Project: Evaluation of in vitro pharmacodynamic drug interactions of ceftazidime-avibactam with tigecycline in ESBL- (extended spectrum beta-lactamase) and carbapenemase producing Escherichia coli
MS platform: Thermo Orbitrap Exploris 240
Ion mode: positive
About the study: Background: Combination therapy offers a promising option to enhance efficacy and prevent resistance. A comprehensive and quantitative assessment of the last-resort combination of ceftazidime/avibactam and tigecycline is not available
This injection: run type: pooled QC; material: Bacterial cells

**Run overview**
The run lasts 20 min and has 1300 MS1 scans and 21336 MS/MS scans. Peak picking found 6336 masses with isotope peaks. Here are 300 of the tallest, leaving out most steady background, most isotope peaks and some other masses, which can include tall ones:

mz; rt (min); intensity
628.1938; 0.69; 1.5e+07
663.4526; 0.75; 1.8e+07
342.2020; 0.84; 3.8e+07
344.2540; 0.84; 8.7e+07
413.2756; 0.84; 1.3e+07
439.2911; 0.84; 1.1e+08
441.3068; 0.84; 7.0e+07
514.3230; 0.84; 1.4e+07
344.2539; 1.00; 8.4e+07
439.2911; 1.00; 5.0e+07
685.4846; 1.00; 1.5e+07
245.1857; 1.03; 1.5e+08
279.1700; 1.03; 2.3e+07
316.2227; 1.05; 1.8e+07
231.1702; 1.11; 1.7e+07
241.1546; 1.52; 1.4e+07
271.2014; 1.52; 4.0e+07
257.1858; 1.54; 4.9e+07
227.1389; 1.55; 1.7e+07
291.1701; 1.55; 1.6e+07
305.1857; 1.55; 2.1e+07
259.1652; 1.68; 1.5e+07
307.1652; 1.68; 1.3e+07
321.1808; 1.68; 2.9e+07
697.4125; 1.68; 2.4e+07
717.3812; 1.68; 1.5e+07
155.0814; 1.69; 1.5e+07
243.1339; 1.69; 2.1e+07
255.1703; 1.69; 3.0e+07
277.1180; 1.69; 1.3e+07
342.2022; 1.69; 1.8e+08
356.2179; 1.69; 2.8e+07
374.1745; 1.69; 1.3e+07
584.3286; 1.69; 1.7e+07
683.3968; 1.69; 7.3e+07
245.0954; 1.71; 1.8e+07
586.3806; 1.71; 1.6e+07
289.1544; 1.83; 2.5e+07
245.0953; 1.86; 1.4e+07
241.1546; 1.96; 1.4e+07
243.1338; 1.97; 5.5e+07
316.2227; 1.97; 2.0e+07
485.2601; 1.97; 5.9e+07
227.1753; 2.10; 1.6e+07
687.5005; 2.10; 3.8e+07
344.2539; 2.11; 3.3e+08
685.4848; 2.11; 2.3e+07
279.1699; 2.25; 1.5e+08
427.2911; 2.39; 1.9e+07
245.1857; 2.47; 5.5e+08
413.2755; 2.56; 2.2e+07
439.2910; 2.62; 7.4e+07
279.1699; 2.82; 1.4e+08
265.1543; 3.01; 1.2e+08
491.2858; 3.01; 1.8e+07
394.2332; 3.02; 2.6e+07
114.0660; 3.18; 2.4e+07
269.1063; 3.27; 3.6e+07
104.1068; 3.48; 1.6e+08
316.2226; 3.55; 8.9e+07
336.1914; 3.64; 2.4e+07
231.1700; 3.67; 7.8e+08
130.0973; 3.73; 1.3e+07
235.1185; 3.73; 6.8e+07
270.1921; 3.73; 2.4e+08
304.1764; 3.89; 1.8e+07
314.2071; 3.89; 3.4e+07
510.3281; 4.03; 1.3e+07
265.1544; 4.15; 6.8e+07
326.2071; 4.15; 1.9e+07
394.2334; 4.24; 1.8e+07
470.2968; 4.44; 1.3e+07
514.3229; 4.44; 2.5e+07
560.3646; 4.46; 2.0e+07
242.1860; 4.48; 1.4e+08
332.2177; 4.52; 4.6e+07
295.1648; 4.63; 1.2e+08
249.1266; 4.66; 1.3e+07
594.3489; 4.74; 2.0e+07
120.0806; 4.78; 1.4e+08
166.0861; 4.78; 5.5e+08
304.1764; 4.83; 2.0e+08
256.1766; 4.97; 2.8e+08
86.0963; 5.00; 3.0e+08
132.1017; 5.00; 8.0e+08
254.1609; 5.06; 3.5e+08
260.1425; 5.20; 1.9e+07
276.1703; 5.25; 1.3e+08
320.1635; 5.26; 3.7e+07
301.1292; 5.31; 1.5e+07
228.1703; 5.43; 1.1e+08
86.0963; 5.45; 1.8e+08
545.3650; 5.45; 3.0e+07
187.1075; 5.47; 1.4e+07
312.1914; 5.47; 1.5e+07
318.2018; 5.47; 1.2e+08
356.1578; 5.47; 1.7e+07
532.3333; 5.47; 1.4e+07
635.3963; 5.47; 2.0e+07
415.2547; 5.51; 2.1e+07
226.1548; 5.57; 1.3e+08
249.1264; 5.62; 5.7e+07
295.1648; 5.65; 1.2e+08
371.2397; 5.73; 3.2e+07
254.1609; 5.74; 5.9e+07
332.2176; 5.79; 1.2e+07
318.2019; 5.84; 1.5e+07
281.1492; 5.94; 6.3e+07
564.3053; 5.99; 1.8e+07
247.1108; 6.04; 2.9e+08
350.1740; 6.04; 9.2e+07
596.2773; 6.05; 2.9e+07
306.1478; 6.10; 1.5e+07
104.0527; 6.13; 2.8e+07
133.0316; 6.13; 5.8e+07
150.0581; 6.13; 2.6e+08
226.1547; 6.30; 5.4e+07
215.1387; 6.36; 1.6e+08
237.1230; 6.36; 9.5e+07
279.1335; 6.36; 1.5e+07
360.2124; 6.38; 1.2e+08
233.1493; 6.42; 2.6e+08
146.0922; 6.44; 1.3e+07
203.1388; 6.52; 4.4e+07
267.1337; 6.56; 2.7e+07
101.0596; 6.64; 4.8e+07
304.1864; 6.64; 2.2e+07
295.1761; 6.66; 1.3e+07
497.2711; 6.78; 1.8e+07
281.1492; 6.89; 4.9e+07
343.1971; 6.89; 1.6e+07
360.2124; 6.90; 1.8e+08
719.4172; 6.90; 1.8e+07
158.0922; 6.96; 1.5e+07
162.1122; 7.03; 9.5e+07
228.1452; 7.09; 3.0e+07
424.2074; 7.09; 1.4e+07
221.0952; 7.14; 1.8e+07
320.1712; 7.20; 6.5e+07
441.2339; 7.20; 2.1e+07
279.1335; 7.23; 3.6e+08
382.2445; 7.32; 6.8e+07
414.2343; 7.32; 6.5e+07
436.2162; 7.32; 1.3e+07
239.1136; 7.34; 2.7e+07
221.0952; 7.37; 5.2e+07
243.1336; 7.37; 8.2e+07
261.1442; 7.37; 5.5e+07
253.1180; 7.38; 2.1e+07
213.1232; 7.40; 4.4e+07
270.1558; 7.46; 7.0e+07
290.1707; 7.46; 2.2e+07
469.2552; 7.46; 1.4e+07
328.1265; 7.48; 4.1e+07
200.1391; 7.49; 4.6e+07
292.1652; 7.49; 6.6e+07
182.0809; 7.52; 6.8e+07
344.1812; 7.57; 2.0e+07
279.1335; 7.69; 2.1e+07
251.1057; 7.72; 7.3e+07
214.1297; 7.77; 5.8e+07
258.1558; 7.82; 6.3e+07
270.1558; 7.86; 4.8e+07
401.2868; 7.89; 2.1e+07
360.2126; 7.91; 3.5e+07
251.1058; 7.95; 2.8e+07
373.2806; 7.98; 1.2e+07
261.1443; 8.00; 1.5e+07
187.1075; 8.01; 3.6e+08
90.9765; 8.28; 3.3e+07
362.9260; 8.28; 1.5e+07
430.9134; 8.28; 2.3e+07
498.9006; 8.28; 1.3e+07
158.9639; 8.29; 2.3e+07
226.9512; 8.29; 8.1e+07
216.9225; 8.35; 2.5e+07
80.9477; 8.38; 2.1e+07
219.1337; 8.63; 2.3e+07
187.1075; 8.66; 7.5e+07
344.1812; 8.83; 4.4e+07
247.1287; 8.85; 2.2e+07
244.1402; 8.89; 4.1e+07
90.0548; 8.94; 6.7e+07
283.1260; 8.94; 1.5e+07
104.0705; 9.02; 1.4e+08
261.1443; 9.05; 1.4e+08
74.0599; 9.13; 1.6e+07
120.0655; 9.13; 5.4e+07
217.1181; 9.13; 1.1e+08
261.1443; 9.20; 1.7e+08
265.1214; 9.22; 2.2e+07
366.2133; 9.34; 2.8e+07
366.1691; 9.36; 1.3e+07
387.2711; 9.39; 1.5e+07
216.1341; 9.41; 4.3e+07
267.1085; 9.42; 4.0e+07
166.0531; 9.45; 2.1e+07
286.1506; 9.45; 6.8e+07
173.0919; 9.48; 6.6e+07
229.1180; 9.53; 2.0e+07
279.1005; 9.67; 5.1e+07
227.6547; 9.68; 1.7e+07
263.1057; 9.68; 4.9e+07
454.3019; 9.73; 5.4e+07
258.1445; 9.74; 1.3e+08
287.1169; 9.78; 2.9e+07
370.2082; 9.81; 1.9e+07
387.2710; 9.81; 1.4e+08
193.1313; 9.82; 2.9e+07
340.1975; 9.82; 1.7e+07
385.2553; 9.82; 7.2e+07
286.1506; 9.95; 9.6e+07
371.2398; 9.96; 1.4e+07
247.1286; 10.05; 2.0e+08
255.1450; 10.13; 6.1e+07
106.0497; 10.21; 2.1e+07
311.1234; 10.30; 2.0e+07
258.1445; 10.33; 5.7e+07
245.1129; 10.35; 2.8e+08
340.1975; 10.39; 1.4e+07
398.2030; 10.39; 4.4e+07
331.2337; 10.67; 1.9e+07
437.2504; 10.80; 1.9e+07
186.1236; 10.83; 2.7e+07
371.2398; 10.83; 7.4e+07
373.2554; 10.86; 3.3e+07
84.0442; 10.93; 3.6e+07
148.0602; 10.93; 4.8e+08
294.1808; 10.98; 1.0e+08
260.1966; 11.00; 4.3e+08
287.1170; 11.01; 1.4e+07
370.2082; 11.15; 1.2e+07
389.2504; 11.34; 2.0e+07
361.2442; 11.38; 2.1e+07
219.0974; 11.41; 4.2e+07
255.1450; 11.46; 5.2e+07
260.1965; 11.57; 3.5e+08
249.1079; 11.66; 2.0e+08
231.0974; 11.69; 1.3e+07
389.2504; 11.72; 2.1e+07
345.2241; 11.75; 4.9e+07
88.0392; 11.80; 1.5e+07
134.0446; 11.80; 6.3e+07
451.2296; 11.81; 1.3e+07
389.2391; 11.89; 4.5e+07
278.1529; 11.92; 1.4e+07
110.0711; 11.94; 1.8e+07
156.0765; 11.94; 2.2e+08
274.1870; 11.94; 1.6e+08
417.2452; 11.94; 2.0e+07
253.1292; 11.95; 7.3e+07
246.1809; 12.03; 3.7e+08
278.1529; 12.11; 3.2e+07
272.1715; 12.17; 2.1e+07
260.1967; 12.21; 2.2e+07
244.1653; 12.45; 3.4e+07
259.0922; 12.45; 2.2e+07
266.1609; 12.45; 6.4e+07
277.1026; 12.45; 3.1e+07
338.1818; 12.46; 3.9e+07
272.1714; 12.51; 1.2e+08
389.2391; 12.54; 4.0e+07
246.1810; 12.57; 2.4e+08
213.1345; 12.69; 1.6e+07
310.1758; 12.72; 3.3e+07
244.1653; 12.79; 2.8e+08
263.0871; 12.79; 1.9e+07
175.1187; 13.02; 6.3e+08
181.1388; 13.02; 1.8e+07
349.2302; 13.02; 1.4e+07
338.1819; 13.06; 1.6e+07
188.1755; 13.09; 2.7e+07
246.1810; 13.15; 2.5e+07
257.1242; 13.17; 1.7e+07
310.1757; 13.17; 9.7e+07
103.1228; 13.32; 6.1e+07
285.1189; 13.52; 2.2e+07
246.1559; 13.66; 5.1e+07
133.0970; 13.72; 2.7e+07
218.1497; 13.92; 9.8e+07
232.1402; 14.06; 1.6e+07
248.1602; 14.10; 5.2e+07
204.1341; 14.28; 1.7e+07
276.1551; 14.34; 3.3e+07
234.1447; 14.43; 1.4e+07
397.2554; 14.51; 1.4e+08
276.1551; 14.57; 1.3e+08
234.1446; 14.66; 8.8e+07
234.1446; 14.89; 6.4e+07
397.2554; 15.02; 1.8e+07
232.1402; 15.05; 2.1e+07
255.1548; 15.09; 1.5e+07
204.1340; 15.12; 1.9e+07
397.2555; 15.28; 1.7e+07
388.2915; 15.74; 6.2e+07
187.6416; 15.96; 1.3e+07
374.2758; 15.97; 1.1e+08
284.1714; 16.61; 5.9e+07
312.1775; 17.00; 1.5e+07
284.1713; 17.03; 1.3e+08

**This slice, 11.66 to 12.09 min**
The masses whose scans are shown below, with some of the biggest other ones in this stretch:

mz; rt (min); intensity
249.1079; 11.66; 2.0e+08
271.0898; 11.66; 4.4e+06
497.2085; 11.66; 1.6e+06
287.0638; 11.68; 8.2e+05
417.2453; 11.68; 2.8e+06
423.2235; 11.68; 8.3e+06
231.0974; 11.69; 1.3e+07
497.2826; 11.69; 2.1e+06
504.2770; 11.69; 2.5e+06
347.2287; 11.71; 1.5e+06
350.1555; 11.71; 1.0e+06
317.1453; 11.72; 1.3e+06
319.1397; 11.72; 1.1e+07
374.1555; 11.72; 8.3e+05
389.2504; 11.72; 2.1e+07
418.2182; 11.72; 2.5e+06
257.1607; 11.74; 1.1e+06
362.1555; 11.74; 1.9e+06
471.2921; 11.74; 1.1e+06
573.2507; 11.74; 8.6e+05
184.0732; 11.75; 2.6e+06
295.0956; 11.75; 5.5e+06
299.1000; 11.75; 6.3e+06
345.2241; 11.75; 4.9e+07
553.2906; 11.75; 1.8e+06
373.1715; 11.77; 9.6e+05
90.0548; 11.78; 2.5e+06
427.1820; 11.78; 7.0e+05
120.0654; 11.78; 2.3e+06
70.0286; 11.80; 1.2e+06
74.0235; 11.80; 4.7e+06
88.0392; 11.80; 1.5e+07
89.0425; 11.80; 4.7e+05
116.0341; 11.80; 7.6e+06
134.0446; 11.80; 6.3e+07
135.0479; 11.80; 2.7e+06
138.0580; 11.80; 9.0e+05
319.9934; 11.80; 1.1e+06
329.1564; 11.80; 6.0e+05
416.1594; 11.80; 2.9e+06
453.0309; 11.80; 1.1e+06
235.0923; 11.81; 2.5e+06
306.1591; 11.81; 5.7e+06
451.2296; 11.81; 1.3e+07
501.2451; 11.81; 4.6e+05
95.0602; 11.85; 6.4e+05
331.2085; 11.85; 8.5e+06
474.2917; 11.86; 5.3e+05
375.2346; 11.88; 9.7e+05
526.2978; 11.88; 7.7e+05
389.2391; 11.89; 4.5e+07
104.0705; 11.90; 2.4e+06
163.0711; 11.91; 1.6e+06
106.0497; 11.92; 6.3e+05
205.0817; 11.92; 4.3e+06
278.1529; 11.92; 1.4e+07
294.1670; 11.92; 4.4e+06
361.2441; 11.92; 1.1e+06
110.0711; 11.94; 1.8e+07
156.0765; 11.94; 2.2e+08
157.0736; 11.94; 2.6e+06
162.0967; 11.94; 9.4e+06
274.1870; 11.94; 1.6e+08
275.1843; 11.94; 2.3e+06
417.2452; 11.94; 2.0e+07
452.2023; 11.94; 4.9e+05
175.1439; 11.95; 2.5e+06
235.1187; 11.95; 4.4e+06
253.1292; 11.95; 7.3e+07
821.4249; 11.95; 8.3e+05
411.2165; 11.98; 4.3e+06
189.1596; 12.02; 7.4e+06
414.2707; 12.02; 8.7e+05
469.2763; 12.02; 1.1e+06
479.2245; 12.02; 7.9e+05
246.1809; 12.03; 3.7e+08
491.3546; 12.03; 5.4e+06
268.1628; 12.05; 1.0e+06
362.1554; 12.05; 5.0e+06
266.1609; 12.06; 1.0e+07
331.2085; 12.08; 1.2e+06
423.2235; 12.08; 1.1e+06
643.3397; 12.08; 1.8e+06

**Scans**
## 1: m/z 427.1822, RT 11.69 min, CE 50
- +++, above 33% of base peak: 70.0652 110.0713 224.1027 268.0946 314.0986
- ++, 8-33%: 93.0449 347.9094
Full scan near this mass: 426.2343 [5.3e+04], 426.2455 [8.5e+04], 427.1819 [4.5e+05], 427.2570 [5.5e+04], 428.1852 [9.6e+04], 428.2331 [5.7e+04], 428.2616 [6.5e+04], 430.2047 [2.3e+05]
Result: Neutral losses: C8H13NO5 to 224.1027. Low-mass fragments fit 110.0713 C5H8N3+, 93.0449 C5H5N2+, 70.0652 C4H8N+. Often a marker: 110.0713 (histidine immonium), 70.0652 (proline immonium); isomers are possible. Candidate ion formulas, none certain: C18H27N4O8+, score 0.40.

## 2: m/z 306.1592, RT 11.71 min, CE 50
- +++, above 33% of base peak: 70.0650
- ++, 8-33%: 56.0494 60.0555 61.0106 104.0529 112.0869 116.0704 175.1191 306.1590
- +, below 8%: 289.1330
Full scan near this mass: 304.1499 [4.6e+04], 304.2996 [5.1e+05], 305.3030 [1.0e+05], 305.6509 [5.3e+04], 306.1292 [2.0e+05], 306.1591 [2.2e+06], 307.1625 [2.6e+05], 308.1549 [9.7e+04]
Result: Tentatively methionylarginine, CSCCC(N)C(=O)NC(CCCNC(=N)N)C(=O)O or a related isomer (C11H23N5O3S, [M+H]+). Confidence 0.51.
Peaks: 306.1590: precursor; 289.1330: C11H21N4O3S+; 175.1191: C6H15N4O2+; 116.0704: C5H10NO2+; 112.0869: C5H10N3+; 104.0529: C4H10NS+; 70.0650: C4H8N+; 61.0106: C2H5S+; 56.0494: C3H6N+
Structure candidates for C11H23N5O3S [M+H]+, most likely first: 0.20 methionylarginine, CSCCC(N)C(=O)NC(CCCNC(=N)N)C(=O)O; 0.10 Arginylmethionine, CSCCC(NC(=O)C(N)CCCNC(=N)N)C(=O)O; 0.70 other

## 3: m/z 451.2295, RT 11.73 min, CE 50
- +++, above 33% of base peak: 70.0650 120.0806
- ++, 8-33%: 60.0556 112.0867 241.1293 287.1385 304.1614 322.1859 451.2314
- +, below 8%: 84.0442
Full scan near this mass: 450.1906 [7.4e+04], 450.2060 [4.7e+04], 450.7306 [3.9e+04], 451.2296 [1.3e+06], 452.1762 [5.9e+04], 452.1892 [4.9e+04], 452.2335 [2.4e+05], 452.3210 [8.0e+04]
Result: Tentatively Arg-Phe-Glu, NC(N)=NCCCC(N)C(=O)NC(Cc1ccccc1)C(=O)NC(CCC(=O)O)C(=O)O or a related isomer (C20H30N6O6, [M+H]+). Confidence 0.52.
Peaks: 451.2314: precursor; 304.1614: C11H22N5O5+; 287.1385: C16H19N2O3+; 241.1293: C10H17N4O3+; 120.0806: C8H10N+; 112.0867: C5H10N3+; 84.0442: C4H6NO+; 70.0650: C4H8N+

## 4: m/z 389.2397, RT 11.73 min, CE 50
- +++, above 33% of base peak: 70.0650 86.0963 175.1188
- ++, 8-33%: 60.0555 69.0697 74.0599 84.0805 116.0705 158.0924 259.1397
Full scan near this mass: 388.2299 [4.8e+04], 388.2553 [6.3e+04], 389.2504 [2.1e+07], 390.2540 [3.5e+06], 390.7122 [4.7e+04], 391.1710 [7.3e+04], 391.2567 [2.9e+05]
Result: Likely formula C17H32N4O6 ([M+H]+, ion C17H33N4O6+). Confidence 0.91. Likely class: Polypeptides. A better scan would help confirm this. The spectrum may be mixed.
Peaks: 259.1397: C10H19N4O4+; 175.1188: C6H15N4O2+; 158.0924: C6H12N3O2+; 116.0705: C5H10NO2+; 86.0963: C5H12N+; 84.0805: C5H10N+; 74.0599: C3H8NO+; 70.0650: C4H8N+; 69.0697: C5H9+
Structure candidates for C17H32N4O6 [M+H]+, most likely first: 0.27 Lys-Ile-Glu, CCC(C)C(NC(=O)C(N)CCCCN)C(=O)NC(CCC(=O)O)C(=O)O; 0.10 Lys-Leu-Glu, CC(C)CC(NC(=O)C(N)CCCCN)C(=O)NC(CCC(=O)O)C(=O)O; 0.63 other

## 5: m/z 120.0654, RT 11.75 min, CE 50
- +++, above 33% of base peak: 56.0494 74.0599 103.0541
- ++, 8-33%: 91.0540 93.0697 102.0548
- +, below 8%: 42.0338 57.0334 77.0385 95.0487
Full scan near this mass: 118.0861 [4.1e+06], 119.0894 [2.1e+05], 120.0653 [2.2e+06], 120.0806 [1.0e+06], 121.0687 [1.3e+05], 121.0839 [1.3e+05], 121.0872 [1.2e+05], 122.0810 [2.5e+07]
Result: Likely formula C4H9NO3 ([M+H]+, ion C4H10NO3+).

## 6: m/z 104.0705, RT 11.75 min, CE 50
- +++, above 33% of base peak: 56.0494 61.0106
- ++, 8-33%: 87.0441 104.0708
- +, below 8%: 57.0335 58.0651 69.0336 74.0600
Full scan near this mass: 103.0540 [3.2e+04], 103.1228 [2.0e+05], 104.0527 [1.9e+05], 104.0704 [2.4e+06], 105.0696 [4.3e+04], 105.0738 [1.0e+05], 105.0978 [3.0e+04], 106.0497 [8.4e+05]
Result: Likely formula C4H9NO2 ([M+H]+, ion C4H10NO2+). Confidence 0.86.
Peaks: 104.0708: precursor; 87.0441: C4H7O2+; 74.0600: C3H8NO+; 69.0336: C4H5O+; 58.0651: C3H8N+; 57.0335: C3H5O+; 56.0494: C3H6N+
Structure candidates for C4H9NO2 [M+H]+, most likely first: 0.11 (3-aminooxetan-3-yl)methanol, NC1(CO)COC1; 0.89 other

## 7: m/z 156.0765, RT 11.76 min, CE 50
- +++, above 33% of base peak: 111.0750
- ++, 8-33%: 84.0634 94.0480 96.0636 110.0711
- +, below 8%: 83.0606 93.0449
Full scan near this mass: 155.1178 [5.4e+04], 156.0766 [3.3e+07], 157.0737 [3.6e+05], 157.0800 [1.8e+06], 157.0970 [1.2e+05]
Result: The ion is C6H10N3O2+. Some main peaks are unassigned, so the spectrum may be mixed.

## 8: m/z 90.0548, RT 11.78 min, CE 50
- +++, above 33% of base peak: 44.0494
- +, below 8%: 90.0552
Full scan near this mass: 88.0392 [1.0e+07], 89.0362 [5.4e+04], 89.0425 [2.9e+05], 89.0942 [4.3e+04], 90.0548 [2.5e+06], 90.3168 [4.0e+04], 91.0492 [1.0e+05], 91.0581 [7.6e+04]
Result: [M+H]+ of C3H7NO2; best candidate, uncertain: Alanine, CC(N)C(=O)O. Confidence 0.51. Likely class: Carboxylic acids and derivatives.
Peaks: 90.0552: precursor; 44.0494: C2H6N+
Structure candidates for C3H7NO2 [M+H]+, most likely first: 0.51 Alanine, CC(N)C(=O)O; 0.13 Sarcosine, CNCC(=O)O; 0.36 other

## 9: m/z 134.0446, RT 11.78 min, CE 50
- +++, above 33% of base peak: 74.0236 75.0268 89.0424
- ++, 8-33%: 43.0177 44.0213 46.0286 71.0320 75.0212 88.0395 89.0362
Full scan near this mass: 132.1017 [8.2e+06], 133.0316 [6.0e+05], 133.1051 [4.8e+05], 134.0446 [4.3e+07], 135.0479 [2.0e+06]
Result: Likely Aspartic acid, NC(CC(=O)O)C(=O)O (C4H7NO4, [M+H]+). Some main peaks are unassigned, so the spectrum may be mixed.

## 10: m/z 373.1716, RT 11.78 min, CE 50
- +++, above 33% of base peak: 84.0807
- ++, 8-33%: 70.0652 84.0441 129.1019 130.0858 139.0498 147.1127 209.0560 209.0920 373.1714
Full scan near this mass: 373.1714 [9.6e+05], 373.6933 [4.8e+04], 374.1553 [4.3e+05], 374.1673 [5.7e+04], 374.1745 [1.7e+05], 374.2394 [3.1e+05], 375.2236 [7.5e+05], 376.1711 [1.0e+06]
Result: Tentatively Glu-Asp-Lys, NCCCCC(NC(=O)C(CC(=O)O)NC(=O)C(N)CCC(=O)O)C(=O)O or a related isomer (C15H26N4O8, [M+H-H2O]+). Confidence 0.53.
Peaks: 373.1714: precursor; 209.0920: C10H13N2O3+; 209.0560: C9H9N2O4+; 147.1127: C6H15N2O2+; 139.0498: C6H7N2O2+; 130.0858: C6H12NO2+; 129.1019: C6H13N2O+; 84.0807: C5H10N+; 84.0441: C4H6NO+; 70.0652: C4H8N+
Structure candidates, most likely first: 0.22 Glu-Asp-Lys, NCCCCC(NC(=O)C(CC(=O)O)NC(=O)C(N)CCC(=O)O)C(=O)O as [M+H-H2O]+; 0.20 PyroGlu-Asp-Lys, NCCCCC(NC(=O)C(CC(=O)O)NC(=O)C1CCC(=O)N1)C(=O)O as [M+H]+; 0.58 other

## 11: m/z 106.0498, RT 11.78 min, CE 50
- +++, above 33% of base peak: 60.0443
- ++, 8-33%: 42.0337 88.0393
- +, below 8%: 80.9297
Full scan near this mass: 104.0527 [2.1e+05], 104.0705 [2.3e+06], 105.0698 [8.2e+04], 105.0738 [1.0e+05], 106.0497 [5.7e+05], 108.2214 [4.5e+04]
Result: Likely SERINE, NC(CO)C(=O)O (C3H7NO3, [M+H]+). Confidence 0.72. Likely class: Carboxylic acids and derivatives.
Peaks: 88.0393: C3H6NO2+; 60.0443: C2H6NO+; 42.0337: C2H4N+
Structure candidates for C3H7NO3 [M+H]+, most likely first: 0.72 SERINE, NC(CO)C(=O)O; 0.28 other

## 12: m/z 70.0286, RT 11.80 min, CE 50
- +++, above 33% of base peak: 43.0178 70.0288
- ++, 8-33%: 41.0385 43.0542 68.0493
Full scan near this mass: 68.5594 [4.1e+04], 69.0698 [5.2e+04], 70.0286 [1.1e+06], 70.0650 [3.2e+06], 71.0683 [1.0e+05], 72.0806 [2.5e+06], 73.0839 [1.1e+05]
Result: The ion is C3H4NO+. Confidence 0.98. The spectrum may be mixed.
Peaks: 70.0288: precursor; 43.0178: C2H3O+

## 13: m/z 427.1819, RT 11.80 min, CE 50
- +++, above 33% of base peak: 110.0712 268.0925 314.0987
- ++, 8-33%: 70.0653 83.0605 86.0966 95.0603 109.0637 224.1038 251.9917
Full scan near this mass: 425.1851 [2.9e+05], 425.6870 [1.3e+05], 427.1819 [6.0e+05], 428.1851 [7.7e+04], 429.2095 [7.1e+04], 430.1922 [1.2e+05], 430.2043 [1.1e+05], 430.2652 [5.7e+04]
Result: Neutral losses: C8H13NO5 to 224.1038. Low-mass fragments fit 110.0712 C5H8N3+, 95.0603 C5H7N2+, 86.0966 C5H12N+, 83.0605 C4H7N2+, 70.0653 C4H8N+. Often a marker: 110.0712 (histidine immonium), 86.0966 (leucine or isoleucine immonium), 70.0653 (proline immonium); isomers are possible. Candidate ion formulas, none certain: C18H27N4O8+, score 0.46.

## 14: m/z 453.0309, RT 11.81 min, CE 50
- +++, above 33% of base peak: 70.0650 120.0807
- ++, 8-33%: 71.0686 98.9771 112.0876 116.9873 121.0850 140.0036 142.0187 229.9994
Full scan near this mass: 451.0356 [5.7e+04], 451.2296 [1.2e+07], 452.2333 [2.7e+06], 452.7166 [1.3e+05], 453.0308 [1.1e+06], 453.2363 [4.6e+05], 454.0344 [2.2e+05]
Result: Low-mass fragments fit 120.0807 C8H10N+, 70.0650 C4H8N+. Often a marker: 120.0807 (phenylalanine immonium), 70.0650 (proline immonium); isomers are possible.

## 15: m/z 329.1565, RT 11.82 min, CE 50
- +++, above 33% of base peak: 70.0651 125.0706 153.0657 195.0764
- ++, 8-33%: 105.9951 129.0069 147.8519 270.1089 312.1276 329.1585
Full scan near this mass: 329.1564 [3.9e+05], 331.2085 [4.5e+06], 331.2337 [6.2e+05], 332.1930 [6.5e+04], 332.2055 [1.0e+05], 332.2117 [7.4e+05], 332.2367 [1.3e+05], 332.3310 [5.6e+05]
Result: Likely formula C12H20N6O5 ([M+H]+, ion C12H21N6O5+). Confidence 0.78.
Peaks: 329.1585: precursor; 270.1089: C11H16N3O5+; 195.0764: C9H11N2O3+; 153.0657: C7H9N2O2+; 125.0706: C6H9N2O+; 70.0651: C4H8N+
Structure candidates for C12H20N6O5 [M+H]+, most likely first: 0.14 NC(N)=NCCCC1NC(=O)C(CC(=O)NCC(=O)O)NC1=O (in silico); 0.86 other

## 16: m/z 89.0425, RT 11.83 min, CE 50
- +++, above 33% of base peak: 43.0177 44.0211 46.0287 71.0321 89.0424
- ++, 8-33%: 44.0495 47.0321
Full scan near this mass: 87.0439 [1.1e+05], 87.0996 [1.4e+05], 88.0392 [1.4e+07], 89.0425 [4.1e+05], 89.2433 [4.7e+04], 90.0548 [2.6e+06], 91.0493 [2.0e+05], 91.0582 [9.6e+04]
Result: The ion is C3H6NO2+. What was isolated is the M+1 isotope of that ion.

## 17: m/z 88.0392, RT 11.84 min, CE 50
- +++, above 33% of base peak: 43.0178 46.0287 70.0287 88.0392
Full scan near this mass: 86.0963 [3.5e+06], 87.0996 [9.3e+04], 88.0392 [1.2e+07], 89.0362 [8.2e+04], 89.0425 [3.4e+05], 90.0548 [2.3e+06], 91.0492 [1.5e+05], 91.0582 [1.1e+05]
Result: Comes out with scan 9, which has this ion among its fragments, so it may be a piece formed before the scan. Without that clue: The ion is C3H6NO2+. Possibly formed in the source. Confidence 0.99.
Peaks: 88.0392: precursor; 70.0287: C3H4NO+; 46.0287: CH4NO+; 43.0178: C2H3O+

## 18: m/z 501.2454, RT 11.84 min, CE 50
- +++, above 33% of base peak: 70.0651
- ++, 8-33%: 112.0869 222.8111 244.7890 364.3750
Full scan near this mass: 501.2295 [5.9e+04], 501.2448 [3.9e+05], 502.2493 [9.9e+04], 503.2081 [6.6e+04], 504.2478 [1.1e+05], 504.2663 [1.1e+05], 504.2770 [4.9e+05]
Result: Likely formula C24H32N6O6 ([M+H]+, ion C24H33N6O6+). A better scan would help confirm this. Confidence 0.92.
Peaks: 112.0869: C5H10N3+; 70.0651: C4H8N+
Structure candidates for C24H32N6O6 [M+H]+, most likely first: 0.44 Arg-Tyr-Tyr, NC(N)=NCCCC(N)C(=O)NC(Cc1ccc(O)cc1)C(=O)NC(Cc1ccc(O)cc1)C(=O)O; 0.56 other

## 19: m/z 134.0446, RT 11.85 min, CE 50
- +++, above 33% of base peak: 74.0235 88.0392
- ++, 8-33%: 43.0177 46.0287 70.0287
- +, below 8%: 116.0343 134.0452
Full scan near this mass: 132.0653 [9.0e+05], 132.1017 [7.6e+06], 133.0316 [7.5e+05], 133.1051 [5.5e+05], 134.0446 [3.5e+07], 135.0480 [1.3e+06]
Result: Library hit: Aspartic acid; C4H7NO4; [M+H]+; NC(CC(=O)O)C(=O)O. Class: Organic acids and derivatives / Carboxylic acids and derivatives.
Peaks: 134.0452: precursor; 116.0343: C4H6NO3+; 88.0392: C3H6NO2+; 74.0235: C2H4NO2+; 70.0287: C3H4NO+; 46.0287: CH4NO+; 43.0177: C2H3O+

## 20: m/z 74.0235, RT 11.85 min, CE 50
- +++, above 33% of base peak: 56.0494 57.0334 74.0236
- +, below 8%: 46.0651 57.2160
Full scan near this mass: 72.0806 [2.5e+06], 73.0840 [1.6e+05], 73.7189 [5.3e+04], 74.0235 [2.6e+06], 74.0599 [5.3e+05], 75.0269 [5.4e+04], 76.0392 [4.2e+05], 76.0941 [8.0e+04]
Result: Comes out with scan 9, whose fragments include this mass, so it may be a piece formed before the scan. Going by this scan only: The ion is C2H4NO2+. Possibly formed in the source.

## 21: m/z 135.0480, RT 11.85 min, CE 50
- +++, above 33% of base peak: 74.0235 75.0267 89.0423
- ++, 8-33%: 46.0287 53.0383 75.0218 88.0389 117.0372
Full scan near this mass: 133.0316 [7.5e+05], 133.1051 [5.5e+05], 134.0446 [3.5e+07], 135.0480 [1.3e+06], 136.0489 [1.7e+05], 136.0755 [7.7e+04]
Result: The ion is C4H8NO4+. What was isolated is the M+1 isotope of that ion.

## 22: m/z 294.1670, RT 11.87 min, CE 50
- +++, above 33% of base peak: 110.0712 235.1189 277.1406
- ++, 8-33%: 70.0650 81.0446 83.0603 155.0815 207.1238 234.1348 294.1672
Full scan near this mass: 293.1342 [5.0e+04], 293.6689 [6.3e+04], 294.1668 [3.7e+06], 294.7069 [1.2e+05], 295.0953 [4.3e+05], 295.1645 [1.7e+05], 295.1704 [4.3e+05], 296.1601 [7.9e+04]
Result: Likely formula C12H19N7O2 ([M+H]+, ion C12H20N7O2+). Confidence 0.96. Likely class: Carboxylic acids and derivatives.
Peaks: 294.1672: precursor; 277.1406: C12H17N6O2+; 235.1189: C11H15N4O2+; 234.1348: C11H16N5O+; 207.1238: C10H15N4O+; 155.0815: C7H11N2O2+; 110.0712: C5H8N3+; 83.0603: C4H7N2+; 81.0446: C4H5N2+; 70.0650: C4H8N+

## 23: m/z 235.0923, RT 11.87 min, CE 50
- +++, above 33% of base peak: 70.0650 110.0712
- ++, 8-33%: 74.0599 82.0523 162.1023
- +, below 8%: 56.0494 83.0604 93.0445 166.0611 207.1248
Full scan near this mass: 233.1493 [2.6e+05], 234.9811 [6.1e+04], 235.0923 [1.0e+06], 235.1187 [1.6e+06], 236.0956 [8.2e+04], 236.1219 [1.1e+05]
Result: The ion is C8H15N2O6+. A better scan would help confirm this. The spectrum may be mixed.

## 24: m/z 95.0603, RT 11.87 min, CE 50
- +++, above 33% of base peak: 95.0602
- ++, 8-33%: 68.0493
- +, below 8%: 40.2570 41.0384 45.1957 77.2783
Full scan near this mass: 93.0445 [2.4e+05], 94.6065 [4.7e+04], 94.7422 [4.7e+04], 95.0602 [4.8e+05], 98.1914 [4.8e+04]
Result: Likely formula C5H6N2 ([M+H]+, ion C5H7N2+). A better scan would help confirm this. Confidence 0.80.
Peaks: 95.0602: precursor; 68.0493: C4H6N+; 41.0384: C3H5+
Structure candidates for C5H6N2 [M+H]+, most likely first: 0.21 1-Vinylimidazole, C=Cn1ccnc1; 0.03 3-Pyridinamine, Nc1cccnc1; 0.76 other

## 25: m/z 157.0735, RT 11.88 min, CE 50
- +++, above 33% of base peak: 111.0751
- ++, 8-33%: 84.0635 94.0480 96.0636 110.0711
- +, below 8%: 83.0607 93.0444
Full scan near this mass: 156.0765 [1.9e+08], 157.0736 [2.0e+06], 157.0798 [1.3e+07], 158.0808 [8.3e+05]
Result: Low-mass fragments fit 110.0711 C5H8N3+, 83.0607 C4H7N2+. Often a marker: 110.0711 (histidine immonium); isomers are possible. The spectrum may be mixed.

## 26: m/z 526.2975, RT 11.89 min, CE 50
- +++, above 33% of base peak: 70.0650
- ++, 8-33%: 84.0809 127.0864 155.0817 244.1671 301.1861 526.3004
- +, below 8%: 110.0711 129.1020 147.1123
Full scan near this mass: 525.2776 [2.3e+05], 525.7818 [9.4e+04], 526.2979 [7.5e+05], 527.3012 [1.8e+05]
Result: Likely formula C23H39N7O7 ([M+H]+, ion C23H40N7O7+). Confidence 1.00. Likely class: Polypeptides.
Peaks: 526.3004: precursor; 301.1861: C13H25N4O4+; 155.0817: C7H11N2O2+; 147.1123: C6H15N2O2+; 129.1020: C6H13N2O+; 127.0864: C6H11N2O+; 110.0711: C5H8N3+; 84.0809: C5H10N+; 70.0650: C4H8N+
Structure candidates for C23H39N7O7 [M+H]+, most likely first: 0.12 CC(NC(=O)C1CCCN1C(=O)CN)C(=O)NCC(=O)N1CCCC1C(=O)NC(CCCCN)C(=O)O (in silico); 0.88 other

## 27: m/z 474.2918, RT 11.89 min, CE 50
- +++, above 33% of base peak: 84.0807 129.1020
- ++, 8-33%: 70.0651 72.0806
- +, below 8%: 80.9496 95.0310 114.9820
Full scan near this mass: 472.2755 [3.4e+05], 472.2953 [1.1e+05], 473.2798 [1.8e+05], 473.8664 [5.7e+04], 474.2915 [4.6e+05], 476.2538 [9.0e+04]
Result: The ion is C21H40N5O7+. Confidence 0.97.
Peaks: 129.1020: C6H13N2O+; 84.0807: C5H10N+; 72.0806: C4H10N+; 70.0651: C4H8N+

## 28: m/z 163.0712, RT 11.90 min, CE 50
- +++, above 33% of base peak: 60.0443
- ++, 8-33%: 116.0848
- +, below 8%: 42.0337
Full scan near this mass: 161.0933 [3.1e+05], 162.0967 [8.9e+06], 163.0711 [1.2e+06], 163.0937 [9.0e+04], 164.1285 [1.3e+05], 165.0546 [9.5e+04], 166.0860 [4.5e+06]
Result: Likely formula C5H10N2O4 ([M+H]+, ion C5H11N2O4+). Confidence 0.99. Likely class: Carboxylic acids and derivatives.
Peaks: 60.0443: C2H6NO+
Structure candidates for C5H10N2O4 [M+H]+, most likely first: 0.34 Serylglycine, NC(CO)C(=O)NCC(=O)O; 0.03 Glycyl-serine, NCC(=O)NC(CO)C(=O)O; 0.63 other

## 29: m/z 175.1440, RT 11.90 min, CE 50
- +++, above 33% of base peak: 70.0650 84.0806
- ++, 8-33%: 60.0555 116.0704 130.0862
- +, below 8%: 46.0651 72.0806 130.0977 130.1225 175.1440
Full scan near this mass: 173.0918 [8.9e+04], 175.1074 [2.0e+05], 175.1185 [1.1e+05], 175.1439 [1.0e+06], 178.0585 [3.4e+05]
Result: The ion is C8H19N2O2+. Confidence 0.98. Likely class: Carboxylic acids and derivatives. A better scan would help confirm this.
Peaks: 175.1440: precursor; 130.1225: C7H16NO+; 130.0862: C6H12NO2+; 116.0704: C5H10NO2+; 84.0806: C5H10N+; 72.0806: C4H10N+; 70.0650: C4H8N+; 46.0651: C2H8N+

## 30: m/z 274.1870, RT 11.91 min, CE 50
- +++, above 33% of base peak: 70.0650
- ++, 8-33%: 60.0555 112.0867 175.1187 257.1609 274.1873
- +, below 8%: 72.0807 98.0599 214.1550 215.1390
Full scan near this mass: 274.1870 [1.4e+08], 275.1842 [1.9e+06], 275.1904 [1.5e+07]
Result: Likely formula C11H23N5O3 ([M+H]+, ion C11H24N5O3+). Confidence 1.00. Likely class: Carboxylic acids and derivatives.
Peaks: 274.1873: precursor; 257.1609: C11H21N4O3+; 215.1390: C10H19N2O3+; 175.1187: C6H15N4O2+; 112.0867: C5H10N3+; 72.0807: C4H10N+; 70.0650: C4H8N+
Structure candidates for C11H23N5O3 [M+H]+, most likely first: 0.16 Arg-Val, CC(C)C(NC(=O)C(N)CCCNC(=N)N)C(=O)O; 0.84 other

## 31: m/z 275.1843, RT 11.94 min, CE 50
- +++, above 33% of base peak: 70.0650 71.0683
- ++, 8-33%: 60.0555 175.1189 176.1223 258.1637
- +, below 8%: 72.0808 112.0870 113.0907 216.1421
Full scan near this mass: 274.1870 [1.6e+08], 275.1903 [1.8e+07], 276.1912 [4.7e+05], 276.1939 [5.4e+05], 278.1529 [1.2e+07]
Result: Low-mass fragments fit 112.0870 C5H10N3+, 72.0808 C4H10N+, 70.0650 C4H8N+. Often a marker: 70.0650 (proline immonium); isomers are possible. The spectrum may be mixed.

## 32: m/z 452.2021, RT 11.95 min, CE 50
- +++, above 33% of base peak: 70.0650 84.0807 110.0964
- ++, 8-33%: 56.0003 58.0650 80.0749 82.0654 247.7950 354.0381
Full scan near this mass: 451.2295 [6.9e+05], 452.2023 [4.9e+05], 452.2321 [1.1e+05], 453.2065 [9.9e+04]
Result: Candidate ion formulas, none certain: C21H30N3O8+, score 0.75. Top candidate: [M+H]+ of C21H29N3O8. Assuming C21H30N3O8+: fragment formulas: 110.0964 C7H12N+, 84.0807 C5H10N+, 82.0654 C5H8N+, 70.0650 C4H8N+, 58.0650 C3H8N+.

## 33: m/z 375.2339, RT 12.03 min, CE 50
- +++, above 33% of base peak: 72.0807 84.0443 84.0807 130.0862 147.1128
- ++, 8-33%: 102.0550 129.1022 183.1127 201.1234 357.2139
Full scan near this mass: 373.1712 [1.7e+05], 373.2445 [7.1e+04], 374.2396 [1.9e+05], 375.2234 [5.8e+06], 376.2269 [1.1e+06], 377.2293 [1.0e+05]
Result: Likely formula C15H30N6O5 ([M+H]+, ion C15H31N6O5+). A better scan would help confirm this. Confidence 0.82. The spectrum may be mixed.
Peaks: 201.1234: C9H17N2O3+; 183.1127: C9H15N2O2+; 147.1128: C6H15N2O2+; 130.0862: C6H12NO2+; 129.1022: C6H13N2O+; 102.0550: C4H8NO2+; 84.0807: C5H10N+; 84.0443: C4H6NO+; 72.0807: C4H10N+

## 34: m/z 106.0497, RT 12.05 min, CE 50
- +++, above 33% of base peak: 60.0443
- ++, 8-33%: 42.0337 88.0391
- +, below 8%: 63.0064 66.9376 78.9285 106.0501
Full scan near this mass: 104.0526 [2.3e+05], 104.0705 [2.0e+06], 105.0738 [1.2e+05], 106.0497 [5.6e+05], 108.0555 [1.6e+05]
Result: Likely SERINE, NC(CO)C(=O)O (C3H7NO3, [M+H]+). Confidence 0.72. Likely class: Carboxylic acids and derivatives.
Peaks: 106.0501: precursor; 88.0391: C3H6NO2+; 60.0443: C2H6NO+; 42.0337: C2H4N+
Structure candidates for C3H7NO3 [M+H]+, most likely first: 0.72 SERINE, NC(CO)C(=O)O; 0.28 other

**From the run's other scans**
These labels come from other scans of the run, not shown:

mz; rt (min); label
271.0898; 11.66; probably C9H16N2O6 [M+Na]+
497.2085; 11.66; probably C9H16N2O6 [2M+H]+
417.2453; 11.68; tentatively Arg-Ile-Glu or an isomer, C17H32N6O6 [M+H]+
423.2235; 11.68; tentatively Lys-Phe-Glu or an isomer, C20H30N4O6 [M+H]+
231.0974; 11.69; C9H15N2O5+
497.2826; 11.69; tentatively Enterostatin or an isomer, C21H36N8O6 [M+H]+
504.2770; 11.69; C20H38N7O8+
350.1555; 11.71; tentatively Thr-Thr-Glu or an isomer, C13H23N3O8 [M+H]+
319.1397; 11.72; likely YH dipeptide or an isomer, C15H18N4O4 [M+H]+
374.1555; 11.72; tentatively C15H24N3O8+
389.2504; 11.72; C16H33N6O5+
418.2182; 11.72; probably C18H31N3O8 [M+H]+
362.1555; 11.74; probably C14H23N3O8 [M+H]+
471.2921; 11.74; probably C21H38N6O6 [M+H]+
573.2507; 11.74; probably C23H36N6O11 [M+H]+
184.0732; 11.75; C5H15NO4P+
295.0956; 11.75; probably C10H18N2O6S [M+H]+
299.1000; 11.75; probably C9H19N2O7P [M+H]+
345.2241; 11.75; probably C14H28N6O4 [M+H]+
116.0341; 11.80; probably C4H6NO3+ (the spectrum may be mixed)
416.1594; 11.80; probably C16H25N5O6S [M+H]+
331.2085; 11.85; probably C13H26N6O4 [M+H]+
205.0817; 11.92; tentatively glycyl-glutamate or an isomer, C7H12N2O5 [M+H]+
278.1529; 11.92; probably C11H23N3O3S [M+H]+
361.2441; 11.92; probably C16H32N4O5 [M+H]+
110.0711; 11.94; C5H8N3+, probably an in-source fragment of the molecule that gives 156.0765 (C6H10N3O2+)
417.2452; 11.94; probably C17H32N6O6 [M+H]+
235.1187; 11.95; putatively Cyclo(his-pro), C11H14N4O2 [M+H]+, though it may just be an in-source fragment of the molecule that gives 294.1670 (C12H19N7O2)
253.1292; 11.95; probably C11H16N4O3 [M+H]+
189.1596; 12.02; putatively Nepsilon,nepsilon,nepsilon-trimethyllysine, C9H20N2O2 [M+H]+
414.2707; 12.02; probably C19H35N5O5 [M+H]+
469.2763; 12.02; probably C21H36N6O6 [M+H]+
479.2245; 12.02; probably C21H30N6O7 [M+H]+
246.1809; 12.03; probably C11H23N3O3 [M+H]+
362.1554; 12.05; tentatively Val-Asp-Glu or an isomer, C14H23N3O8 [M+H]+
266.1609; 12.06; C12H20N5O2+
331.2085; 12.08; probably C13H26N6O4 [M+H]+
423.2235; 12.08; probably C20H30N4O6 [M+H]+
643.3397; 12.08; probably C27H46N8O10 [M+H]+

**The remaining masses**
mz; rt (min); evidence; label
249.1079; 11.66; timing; probably [M+H]+ of the molecule that gives 271.0898 (C9H16N2O6)
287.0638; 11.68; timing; probably [M+K]+ of the molecule that gives 271.0898 (C9H16N2O6)
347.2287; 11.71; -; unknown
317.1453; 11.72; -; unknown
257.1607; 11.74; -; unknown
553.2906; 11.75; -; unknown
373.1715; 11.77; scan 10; tentatively Glu-Asp-Lys or an isomer, C15H26N4O8 [M+H-H2O]+
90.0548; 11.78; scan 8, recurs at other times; tentatively Alanine, C3H7NO2 [M+H]+ (perhaps background, or a peak's tail)
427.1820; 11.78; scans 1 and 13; unknown
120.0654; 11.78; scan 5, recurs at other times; probably C4H9NO3 [M+H]+ (perhaps background, or a peak's tail)
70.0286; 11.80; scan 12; C3H4NO+ (the spectrum may be mixed)
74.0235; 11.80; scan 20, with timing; C2H4NO2+, probably an in-source fragment of the molecule that gives 134.0446 (likely Aspartic acid)
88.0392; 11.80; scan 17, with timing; C3H6NO2+, probably an in-source fragment of the molecule that gives 134.0446 (likely Aspartic acid)
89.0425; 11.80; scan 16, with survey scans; probably an isotope peak of 88.0392
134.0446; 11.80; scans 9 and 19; likely Aspartic acid, C4H7NO4 [M+H]+ (the spectrum may be mixed)
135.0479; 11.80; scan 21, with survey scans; probably an isotope peak of 134.0446
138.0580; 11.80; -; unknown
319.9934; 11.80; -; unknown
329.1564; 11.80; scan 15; probably C12H20N6O5 [M+H]+
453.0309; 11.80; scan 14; unknown
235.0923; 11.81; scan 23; probably C8H15N2O6+ (the spectrum may be mixed)
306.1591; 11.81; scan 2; tentatively methionylarginine or an isomer, C11H23N5O3S [M+H]+
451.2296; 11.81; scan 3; tentatively Arg-Phe-Glu or an isomer, C20H30N6O6 [M+H]+
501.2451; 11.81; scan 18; probably C24H32N6O6 [M+H]+
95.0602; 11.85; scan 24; probably C5H6N2 [M+H]+
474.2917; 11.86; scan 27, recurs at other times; C21H40N5O7+ (perhaps background, or a peak's tail)
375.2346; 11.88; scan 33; probably C15H30N6O5 [M+H]+ (the spectrum may be mixed)
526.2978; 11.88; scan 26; probably C23H39N7O7 [M+H]+
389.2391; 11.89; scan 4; probably C17H32N4O6 [M+H]+ (the spectrum may be mixed)
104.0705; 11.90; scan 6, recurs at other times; probably C4H9NO2 [M+H]+ (perhaps background, or a peak's tail)
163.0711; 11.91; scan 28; probably C5H10N2O4 [M+H]+
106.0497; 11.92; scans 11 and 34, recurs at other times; likely SERINE, C3H7NO3 [M+H]+ (perhaps background, or a peak's tail)
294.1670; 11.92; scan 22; probably C12H19N7O2 [M+H]+
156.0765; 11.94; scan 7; probably C6H10N3O2+ (the spectrum may be mixed)
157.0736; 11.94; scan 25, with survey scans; probably an isotope peak of 156.0765
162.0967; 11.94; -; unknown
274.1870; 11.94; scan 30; probably C11H23N5O3 [M+H]+
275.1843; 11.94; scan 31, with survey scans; probably an isotope peak of 274.1870
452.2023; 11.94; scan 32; unknown
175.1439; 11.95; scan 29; probably C8H19N2O2+
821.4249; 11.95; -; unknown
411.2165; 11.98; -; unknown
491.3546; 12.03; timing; probably [2M+H]+ of the molecule that gives 246.1809 (C11H23N3O3)
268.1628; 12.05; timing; probably [M+Na]+ of the molecule that gives 246.1809 (C11H23N3O3)

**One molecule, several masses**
- At 11.66 min, 3 masses probably come from one molecule, C9H16N2O6: 271.0898 [M+Na]+, 249.1079 [M+H]+ and 287.0638 [M+K]+.
- At 11.80 min, 3 masses probably come from one molecule, likely Aspartic acid (C4H7NO4): 134.0446 [M+H]+, 74.0235 fragment and 88.0392 fragment.
- At 12.03 min, 3 masses probably come from one molecule, C11H23N3O3: 246.1809 [M+H]+, 268.1628 [M+Na]+ and 491.3546 [2M+H]+.